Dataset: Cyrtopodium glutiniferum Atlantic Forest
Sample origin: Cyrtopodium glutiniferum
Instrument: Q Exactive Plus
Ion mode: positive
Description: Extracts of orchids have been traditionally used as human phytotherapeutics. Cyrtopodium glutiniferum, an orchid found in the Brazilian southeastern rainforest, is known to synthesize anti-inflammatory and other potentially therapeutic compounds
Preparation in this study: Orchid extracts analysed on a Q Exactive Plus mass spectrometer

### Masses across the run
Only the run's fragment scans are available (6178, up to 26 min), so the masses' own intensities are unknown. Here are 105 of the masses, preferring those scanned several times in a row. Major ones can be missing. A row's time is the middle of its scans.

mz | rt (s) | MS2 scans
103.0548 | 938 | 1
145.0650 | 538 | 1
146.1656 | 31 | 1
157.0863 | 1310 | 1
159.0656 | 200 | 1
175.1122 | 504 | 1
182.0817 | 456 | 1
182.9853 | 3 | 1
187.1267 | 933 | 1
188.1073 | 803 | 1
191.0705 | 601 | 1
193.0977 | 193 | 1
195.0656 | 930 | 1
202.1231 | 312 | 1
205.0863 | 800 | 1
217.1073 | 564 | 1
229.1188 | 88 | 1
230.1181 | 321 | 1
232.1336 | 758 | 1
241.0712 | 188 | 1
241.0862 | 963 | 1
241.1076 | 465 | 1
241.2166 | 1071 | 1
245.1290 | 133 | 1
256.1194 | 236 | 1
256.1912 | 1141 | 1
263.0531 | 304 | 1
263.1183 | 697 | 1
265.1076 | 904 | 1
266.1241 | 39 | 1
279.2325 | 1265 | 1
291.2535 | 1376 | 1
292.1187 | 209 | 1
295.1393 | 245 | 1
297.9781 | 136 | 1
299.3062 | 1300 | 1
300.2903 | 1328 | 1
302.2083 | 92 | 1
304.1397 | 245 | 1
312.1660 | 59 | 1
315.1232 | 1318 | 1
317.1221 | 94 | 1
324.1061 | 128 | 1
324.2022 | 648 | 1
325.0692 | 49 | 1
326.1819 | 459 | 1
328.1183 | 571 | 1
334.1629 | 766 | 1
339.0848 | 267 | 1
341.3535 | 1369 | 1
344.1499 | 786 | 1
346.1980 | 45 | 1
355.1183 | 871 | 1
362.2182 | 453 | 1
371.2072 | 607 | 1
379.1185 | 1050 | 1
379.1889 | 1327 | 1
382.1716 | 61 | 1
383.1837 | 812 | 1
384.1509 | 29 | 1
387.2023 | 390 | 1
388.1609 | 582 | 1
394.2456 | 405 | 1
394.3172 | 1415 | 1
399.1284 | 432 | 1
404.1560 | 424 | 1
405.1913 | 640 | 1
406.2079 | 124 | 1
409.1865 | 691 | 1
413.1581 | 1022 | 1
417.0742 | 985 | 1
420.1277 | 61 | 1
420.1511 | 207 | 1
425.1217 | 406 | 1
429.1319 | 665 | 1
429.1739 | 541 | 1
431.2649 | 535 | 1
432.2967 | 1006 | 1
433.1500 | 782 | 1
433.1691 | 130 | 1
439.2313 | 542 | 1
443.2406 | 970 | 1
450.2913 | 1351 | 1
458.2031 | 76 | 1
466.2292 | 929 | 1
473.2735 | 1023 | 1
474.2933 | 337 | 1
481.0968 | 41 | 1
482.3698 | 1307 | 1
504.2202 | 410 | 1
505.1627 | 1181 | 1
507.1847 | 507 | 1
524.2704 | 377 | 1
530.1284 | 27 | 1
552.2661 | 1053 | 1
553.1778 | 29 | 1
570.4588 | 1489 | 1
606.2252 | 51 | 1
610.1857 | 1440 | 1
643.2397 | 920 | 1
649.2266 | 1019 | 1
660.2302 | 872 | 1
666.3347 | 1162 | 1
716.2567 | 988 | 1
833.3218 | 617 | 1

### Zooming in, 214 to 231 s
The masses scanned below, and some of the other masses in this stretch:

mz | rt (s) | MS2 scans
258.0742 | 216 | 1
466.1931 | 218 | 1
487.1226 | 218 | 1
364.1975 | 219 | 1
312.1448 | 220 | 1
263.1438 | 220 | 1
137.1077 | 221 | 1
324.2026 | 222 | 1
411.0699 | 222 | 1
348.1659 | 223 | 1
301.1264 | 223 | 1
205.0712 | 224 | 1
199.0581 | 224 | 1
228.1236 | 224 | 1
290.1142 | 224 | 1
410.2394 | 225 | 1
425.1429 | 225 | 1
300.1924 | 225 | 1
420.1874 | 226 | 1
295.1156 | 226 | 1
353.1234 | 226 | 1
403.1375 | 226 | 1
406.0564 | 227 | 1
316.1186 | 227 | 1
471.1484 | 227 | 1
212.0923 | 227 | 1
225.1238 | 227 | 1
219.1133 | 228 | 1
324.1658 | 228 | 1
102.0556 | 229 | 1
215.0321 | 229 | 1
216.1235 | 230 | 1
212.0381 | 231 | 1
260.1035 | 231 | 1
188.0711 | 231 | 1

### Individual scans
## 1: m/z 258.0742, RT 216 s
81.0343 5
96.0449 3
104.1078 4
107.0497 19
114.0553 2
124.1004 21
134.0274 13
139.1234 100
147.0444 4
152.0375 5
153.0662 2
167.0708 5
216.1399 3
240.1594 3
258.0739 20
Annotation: The ion is C12H13NNaO4+. This ion alone may not settle the call. Much of the strong signal is not assigned to this ion.

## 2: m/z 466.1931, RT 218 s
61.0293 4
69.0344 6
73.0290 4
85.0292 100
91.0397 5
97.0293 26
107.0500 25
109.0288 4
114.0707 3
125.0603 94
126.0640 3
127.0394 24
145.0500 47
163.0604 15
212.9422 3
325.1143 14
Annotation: Ion C19H32NO12+, likely [M+NH4]+ of C19H28O12; structure open. Confidence 0.99.
Peak assignments: 325.1143 C12H21O10+; 163.0604 C6H11O5+; 145.0500 C6H9O4+; 127.0394 C6H7O3+; 125.0603 C7H9O2+; 107.0500 C7H7O+; 97.0293 C5H5O2+; 91.0397 C3H7O3+; 85.0292 C4H5O2+; 73.0290 C3H5O2+; 69.0344 C4H5O+

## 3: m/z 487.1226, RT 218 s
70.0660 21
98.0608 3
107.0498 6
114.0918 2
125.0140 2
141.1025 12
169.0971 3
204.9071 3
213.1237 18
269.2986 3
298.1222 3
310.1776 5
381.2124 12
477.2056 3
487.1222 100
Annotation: Elutes with scan 2, and the two masses fit one molecule, C19H28O12, as [M+NH4]+ there and [M+K]+ here. Without that clue: Fragments with one fitting formula: 141.1025 C7H13N2O+, 114.0918 C6H12NO+, 107.0498 C7H7O+, 98.0608 C5H8NO+.

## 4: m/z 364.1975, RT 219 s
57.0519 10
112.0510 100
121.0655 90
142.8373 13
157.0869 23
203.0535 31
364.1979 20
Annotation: Fragments with one fitting formula: 157.0869 C8H13O3+, 121.0655 C8H9O+, 112.0510 C4H6N3O+.

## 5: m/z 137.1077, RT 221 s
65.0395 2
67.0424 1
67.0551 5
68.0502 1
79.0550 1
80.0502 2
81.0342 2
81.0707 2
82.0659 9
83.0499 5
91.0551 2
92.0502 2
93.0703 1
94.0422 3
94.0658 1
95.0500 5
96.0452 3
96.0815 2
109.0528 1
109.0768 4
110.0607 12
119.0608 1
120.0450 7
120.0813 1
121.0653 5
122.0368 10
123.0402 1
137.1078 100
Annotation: Best ion formula, uncertain: C8H13N2+. This spectrum alone may not be enough to confirm it.

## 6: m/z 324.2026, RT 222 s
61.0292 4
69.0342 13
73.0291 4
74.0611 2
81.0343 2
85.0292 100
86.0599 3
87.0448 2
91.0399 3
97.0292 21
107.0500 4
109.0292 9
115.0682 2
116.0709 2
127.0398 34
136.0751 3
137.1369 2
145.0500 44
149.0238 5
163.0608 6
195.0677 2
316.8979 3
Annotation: Ion C14H30NO7+, likely [M+NH4]+ of C14H26O7; structure open. Confidence 0.85.
Peak assignments: 163.0608 C6H11O5+; 149.0238 C8H5O3+; 145.0500 C6H9O4+; 127.0398 C6H7O3+; 109.0292 C6H5O2+; 107.0500 C7H7O+; 97.0292 C5H5O2+; 85.0292 C4H5O2+; 69.0342 C4H5O+; 61.0292 C2H5O2+

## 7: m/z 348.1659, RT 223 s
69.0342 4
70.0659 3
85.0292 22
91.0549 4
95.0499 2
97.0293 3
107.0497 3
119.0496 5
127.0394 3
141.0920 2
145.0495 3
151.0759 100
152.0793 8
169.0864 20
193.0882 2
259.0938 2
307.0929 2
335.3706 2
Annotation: Likely COc1cc(CCO)ccc1OC1OC(CO)C(O)C(O)C1O or a close isomer (C15H22O8, [M+NH4]+). Confidence 0.80.
Peak assignments: 169.0864 C9H13O3+; 151.0759 C9H11O2+; 119.0496 C8H7O+; 85.0292 C4H5O2+; 69.0342 C4H5O+
Chance of each structure for C15H22O8 [M+NH4]+: 0.12 COc1cc(CCO)ccc1OC1OC(CO)C(O)C(O)C1O; 0.08 COc1cc(CCOC2OC(CO)C(O)C(O)C2O)ccc1O; 0.03 COc1ccc(CCO)cc1OC1OC(CO)C(O)C(O)C1O (in silico); 0.77 something else

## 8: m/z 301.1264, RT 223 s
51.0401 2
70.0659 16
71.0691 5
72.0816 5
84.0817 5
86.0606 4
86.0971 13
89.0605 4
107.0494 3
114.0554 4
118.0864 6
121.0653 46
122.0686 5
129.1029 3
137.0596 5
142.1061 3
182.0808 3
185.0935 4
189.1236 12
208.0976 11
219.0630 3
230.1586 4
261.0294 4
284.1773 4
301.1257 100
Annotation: Fragments with one fitting formula: 129.1029 C6H13N2O+, 121.0653 C8H9O+, 118.0864 C5H12NO2+, 114.0554 C5H8NO2+, 107.0494 C7H7O+, 89.0605 C4H9O2+, 86.0971 C5H12N+, 86.0606 C4H8NO+, 84.0817 C5H10N+, 72.0816 C4H10N+, 70.0659 C4H8N+. Often a marker: 86.0971 (leucine or isoleucine immonium), 70.0659 (proline immonium); isomers are possible.

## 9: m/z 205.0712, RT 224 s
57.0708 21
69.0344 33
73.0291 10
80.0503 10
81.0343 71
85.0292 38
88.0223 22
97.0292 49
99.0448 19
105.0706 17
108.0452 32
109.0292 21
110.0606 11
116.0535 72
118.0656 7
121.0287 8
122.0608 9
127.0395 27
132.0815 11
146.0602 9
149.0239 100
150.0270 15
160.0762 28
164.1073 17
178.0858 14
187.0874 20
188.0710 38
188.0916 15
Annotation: The ion is C8H13O6+.

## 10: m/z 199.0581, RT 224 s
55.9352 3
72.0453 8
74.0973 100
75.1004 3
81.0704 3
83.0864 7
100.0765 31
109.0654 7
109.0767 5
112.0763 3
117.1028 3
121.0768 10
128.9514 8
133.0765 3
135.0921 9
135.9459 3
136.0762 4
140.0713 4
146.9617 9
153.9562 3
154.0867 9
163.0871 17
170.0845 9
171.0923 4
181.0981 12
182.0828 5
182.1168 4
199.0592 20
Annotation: Unassigned.

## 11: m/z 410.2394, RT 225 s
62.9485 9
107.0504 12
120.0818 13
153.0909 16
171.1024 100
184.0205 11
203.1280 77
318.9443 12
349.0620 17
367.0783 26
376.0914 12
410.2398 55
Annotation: Fragments with one fitting formula: 171.1024 C9H15O3+, 120.0818 C8H10N+.

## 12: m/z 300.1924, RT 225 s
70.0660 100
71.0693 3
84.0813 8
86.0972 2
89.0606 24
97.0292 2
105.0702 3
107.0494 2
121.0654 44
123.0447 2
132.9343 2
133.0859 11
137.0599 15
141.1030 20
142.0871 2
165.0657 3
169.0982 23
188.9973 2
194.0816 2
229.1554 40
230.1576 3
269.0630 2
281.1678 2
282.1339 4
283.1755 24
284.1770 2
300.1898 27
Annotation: [M+H]+ of C14H25N3O4; a weak lead is Ala-Pro-Ile, CCC(C)C(NC(=O)C1CCCN1C(=O)C(C)N)C(=O)O or something close to it. Confidence 0.50.
Peak assignments: 300.1898 C14H26N3O4+ precursor; 229.1554 C11H21N2O3+ (C3H5NO lost); 169.0982 C8H13N2O2+; 141.1030 C7H13N2O+; 137.0599 C8H9O2+; 121.0654 C8H9O+; 84.0813 C5H10N+; 70.0660 C4H8N+
Chance of each structure for C14H25N3O4 [M+H]+: 0.12 Ala-Pro-Ile, CCC(C)C(NC(=O)C1CCCN1C(=O)C(C)N)C(=O)O; 0.04 Ala-Pro-Leu, CC(C)CC(NC(=O)C1CCCN1C(=O)C(C)N)C(=O)O; 0.84 something else

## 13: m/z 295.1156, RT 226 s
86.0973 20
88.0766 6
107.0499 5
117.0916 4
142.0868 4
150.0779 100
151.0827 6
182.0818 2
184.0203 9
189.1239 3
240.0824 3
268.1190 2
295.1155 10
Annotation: Best ion formula, uncertain: C11H15N6O4+. This spectrum alone may not be enough to confirm it. Confidence 0.73.
Peak assignments: 295.1155 C11H15N6O4+ precursor; 150.0779 C6H8N5+; 142.0868 C7H12NO2+; 107.0499 C7H7O+; 88.0766 C4H10NO+; 86.0973 C5H12N+

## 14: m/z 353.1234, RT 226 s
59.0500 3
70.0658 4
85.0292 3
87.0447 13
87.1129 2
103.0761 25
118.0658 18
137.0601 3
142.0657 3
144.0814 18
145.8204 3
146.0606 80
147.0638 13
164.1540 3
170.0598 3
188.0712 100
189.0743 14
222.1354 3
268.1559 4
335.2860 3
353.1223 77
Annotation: Fragments with one fitting formula: 146.0606 C9H8NO+, 144.0814 C10H10N+, 118.0658 C8H8N+, 103.0761 C5H11O2+, 87.0447 C4H7O2+.

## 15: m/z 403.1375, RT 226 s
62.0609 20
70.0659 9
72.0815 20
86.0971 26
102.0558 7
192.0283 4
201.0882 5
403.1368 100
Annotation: Fragments with one fitting formula: 102.0558 C4H8NO2+, 86.0971 C5H12N+, 72.0815 C4H10N+, 70.0659 C4H8N+, 62.0609 C2H8NO+. Often a marker: 86.0971 (leucine or isoleucine immonium), 70.0659 (proline immonium); isomers are possible.

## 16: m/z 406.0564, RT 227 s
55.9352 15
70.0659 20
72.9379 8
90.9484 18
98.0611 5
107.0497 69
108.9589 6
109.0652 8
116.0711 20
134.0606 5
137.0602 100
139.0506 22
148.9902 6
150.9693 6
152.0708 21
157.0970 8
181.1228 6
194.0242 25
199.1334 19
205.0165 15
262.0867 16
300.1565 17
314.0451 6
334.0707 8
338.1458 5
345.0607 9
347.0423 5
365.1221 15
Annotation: Fragments with one fitting formula: 139.0506 C6H7N2O2+, 116.0711 C5H10NO2+, 109.0652 C7H9O+, 107.0497 C7H7O+, 70.0659 C4H8N+. Often a marker: 70.0659 (proline immonium); isomers are possible.

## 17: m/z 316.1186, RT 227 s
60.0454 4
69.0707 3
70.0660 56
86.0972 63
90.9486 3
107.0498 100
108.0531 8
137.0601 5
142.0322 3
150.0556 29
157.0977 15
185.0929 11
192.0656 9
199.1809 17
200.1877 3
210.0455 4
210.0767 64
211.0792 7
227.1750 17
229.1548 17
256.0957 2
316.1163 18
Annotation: Ion C17H18NO5+, likely [M+H]+ of C17H17NO5; structure open. Confidence 0.75.
Peak assignments: 316.1163 C17H18NO5+ precursor; 210.0767 C10H12NO4+; 192.0656 C10H10NO3+; 150.0556 C8H8NO2+; 137.0601 C8H9O2+; 107.0498 C7H7O+; 86.0972 C5H12N+; 70.0660 C4H8N+; 60.0454 C2H6NO+

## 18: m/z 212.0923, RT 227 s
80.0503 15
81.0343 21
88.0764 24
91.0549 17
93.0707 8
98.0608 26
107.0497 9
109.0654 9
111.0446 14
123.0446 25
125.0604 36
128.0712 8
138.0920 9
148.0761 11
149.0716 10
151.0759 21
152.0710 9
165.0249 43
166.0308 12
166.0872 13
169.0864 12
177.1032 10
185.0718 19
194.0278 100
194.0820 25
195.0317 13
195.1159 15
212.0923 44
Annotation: Best ion formula, uncertain: C10H14NO4+. Confidence 0.80.
Peak assignments: 212.0923 C10H14NO4+ precursor; 194.0820 C10H12NO3+ (H2O lost); 169.0864 C9H13O3+ (HNCO lost); 166.0872 C9H12NO2+ (CH2O2 lost); 152.0710 C8H10NO2+ (C2H4O2 lost); 151.0759 C9H11O2+ (CH3NO2 lost); 148.0761 C9H10NO+ (CH2O2 + H2O lost); 138.0920 C8H12NO+ (C2H2O3 lost); 128.0712 C6H10NO2+ (C4H4O2 lost); 125.0604 C7H9O2+ (C3H5NO2 lost); 123.0446 C7H7O2+ (C3H7NO2 lost); 111.0446 C6H7O2+; 109.0654 C7H9O+; 107.0497 C7H7O+; 98.0608 C5H8NO+; 93.0707 C7H9+; 91.0549 C7H7+; 88.0764 C4H10NO+; 81.0343 C5H5O+; 80.0503 C5H6N+

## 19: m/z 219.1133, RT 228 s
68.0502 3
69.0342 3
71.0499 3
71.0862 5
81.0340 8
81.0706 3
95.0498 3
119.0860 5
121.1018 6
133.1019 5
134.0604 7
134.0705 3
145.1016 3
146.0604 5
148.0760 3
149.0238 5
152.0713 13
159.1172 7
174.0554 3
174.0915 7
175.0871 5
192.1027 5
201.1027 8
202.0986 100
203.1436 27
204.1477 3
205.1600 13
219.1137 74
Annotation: Best ion formula, uncertain: C12H15N2O2+. A better scan would help confirm this.

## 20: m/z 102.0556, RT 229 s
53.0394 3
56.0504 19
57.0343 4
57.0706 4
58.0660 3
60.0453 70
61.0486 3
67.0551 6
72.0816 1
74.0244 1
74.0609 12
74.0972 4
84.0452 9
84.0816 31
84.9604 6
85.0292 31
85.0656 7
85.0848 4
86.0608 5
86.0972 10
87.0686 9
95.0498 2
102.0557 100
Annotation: The ion is C4H8NO2+. Confidence 0.99.
Peak assignments: 102.0557 C4H8NO2+ precursor; 85.0292 C4H5O2+ (NH3 lost); 84.0452 C4H6NO+ (H2O lost); 74.0609 C3H8NO+ (CO lost); 60.0453 C2H6NO+ (C2H2O lost); 58.0660 C3H8N+ (CO2 lost); 57.0343 C3H5O+ (CH3NO lost); 56.0504 C3H6N+ (CH2O2 lost)

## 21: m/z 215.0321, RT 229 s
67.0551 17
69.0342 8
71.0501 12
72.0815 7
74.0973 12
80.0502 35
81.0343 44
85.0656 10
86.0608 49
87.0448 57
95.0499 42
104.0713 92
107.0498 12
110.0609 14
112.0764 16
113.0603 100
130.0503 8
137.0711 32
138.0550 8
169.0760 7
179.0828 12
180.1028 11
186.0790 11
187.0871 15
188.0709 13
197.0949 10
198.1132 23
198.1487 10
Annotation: Fragments with one fitting formula: 110.0609 C6H8NO+, 107.0498 C7H7O+, 95.0499 C6H7O+, 87.0448 C4H7O2+, 86.0608 C4H8NO+, 81.0343 C5H5O+, 80.0502 C5H6N+, 69.0342 C4H5O+.

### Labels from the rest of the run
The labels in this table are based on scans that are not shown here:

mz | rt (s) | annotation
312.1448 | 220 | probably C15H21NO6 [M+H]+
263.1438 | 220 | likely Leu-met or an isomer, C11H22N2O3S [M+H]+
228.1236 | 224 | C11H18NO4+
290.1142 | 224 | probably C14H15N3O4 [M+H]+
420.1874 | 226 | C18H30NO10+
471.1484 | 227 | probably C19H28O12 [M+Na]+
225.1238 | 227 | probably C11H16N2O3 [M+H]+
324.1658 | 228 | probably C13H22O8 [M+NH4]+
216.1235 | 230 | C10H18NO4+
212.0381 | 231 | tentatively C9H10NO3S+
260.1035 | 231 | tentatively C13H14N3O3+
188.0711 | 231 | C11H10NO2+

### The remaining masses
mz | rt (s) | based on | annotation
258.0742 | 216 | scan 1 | probably C12H13NNaO4+ (the spectrum may be mixed)
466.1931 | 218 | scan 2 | probably C19H28O12 [M+NH4]+
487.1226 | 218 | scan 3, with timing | probably [M+K]+ of the molecule that gives 466.1931 (C19H28O12)
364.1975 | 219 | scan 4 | not assigned
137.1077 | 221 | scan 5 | tentatively C8H13N2+
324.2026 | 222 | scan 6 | probably C14H26O7 [M+NH4]+
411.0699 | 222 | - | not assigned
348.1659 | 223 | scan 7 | likely COc1cc(CCO)ccc1OC1OC(CO)C(O)C(O)C1O or an isomer, C15H22O8 [M+NH4]+
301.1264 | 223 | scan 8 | not assigned
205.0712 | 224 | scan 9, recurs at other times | probably C8H13O6+ (perhaps background, or a peak's tail)
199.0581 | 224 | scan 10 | not assigned
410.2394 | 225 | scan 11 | not assigned
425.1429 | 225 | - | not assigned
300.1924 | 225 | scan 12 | tentatively Ala-Pro-Ile or an isomer, C14H25N3O4 [M+H]+
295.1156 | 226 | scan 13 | tentatively C11H15N6O4+
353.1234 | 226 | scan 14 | not assigned
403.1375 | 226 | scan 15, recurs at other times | not assigned (perhaps background, or a peak's tail)
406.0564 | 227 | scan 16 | not assigned
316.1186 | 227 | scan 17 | probably C17H17NO5 [M+H]+
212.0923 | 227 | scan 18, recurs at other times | tentatively C10H14NO4+ (perhaps background, or a peak's tail)
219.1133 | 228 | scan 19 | tentatively C12H15N2O2+
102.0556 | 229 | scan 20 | C4H8NO2+
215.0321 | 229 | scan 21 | not assigned

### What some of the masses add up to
- At 218 s, 2 masses probably come from one molecule, C19H28O12: 466.1931 [M+NH4]+ and 487.1226 [M+K]+.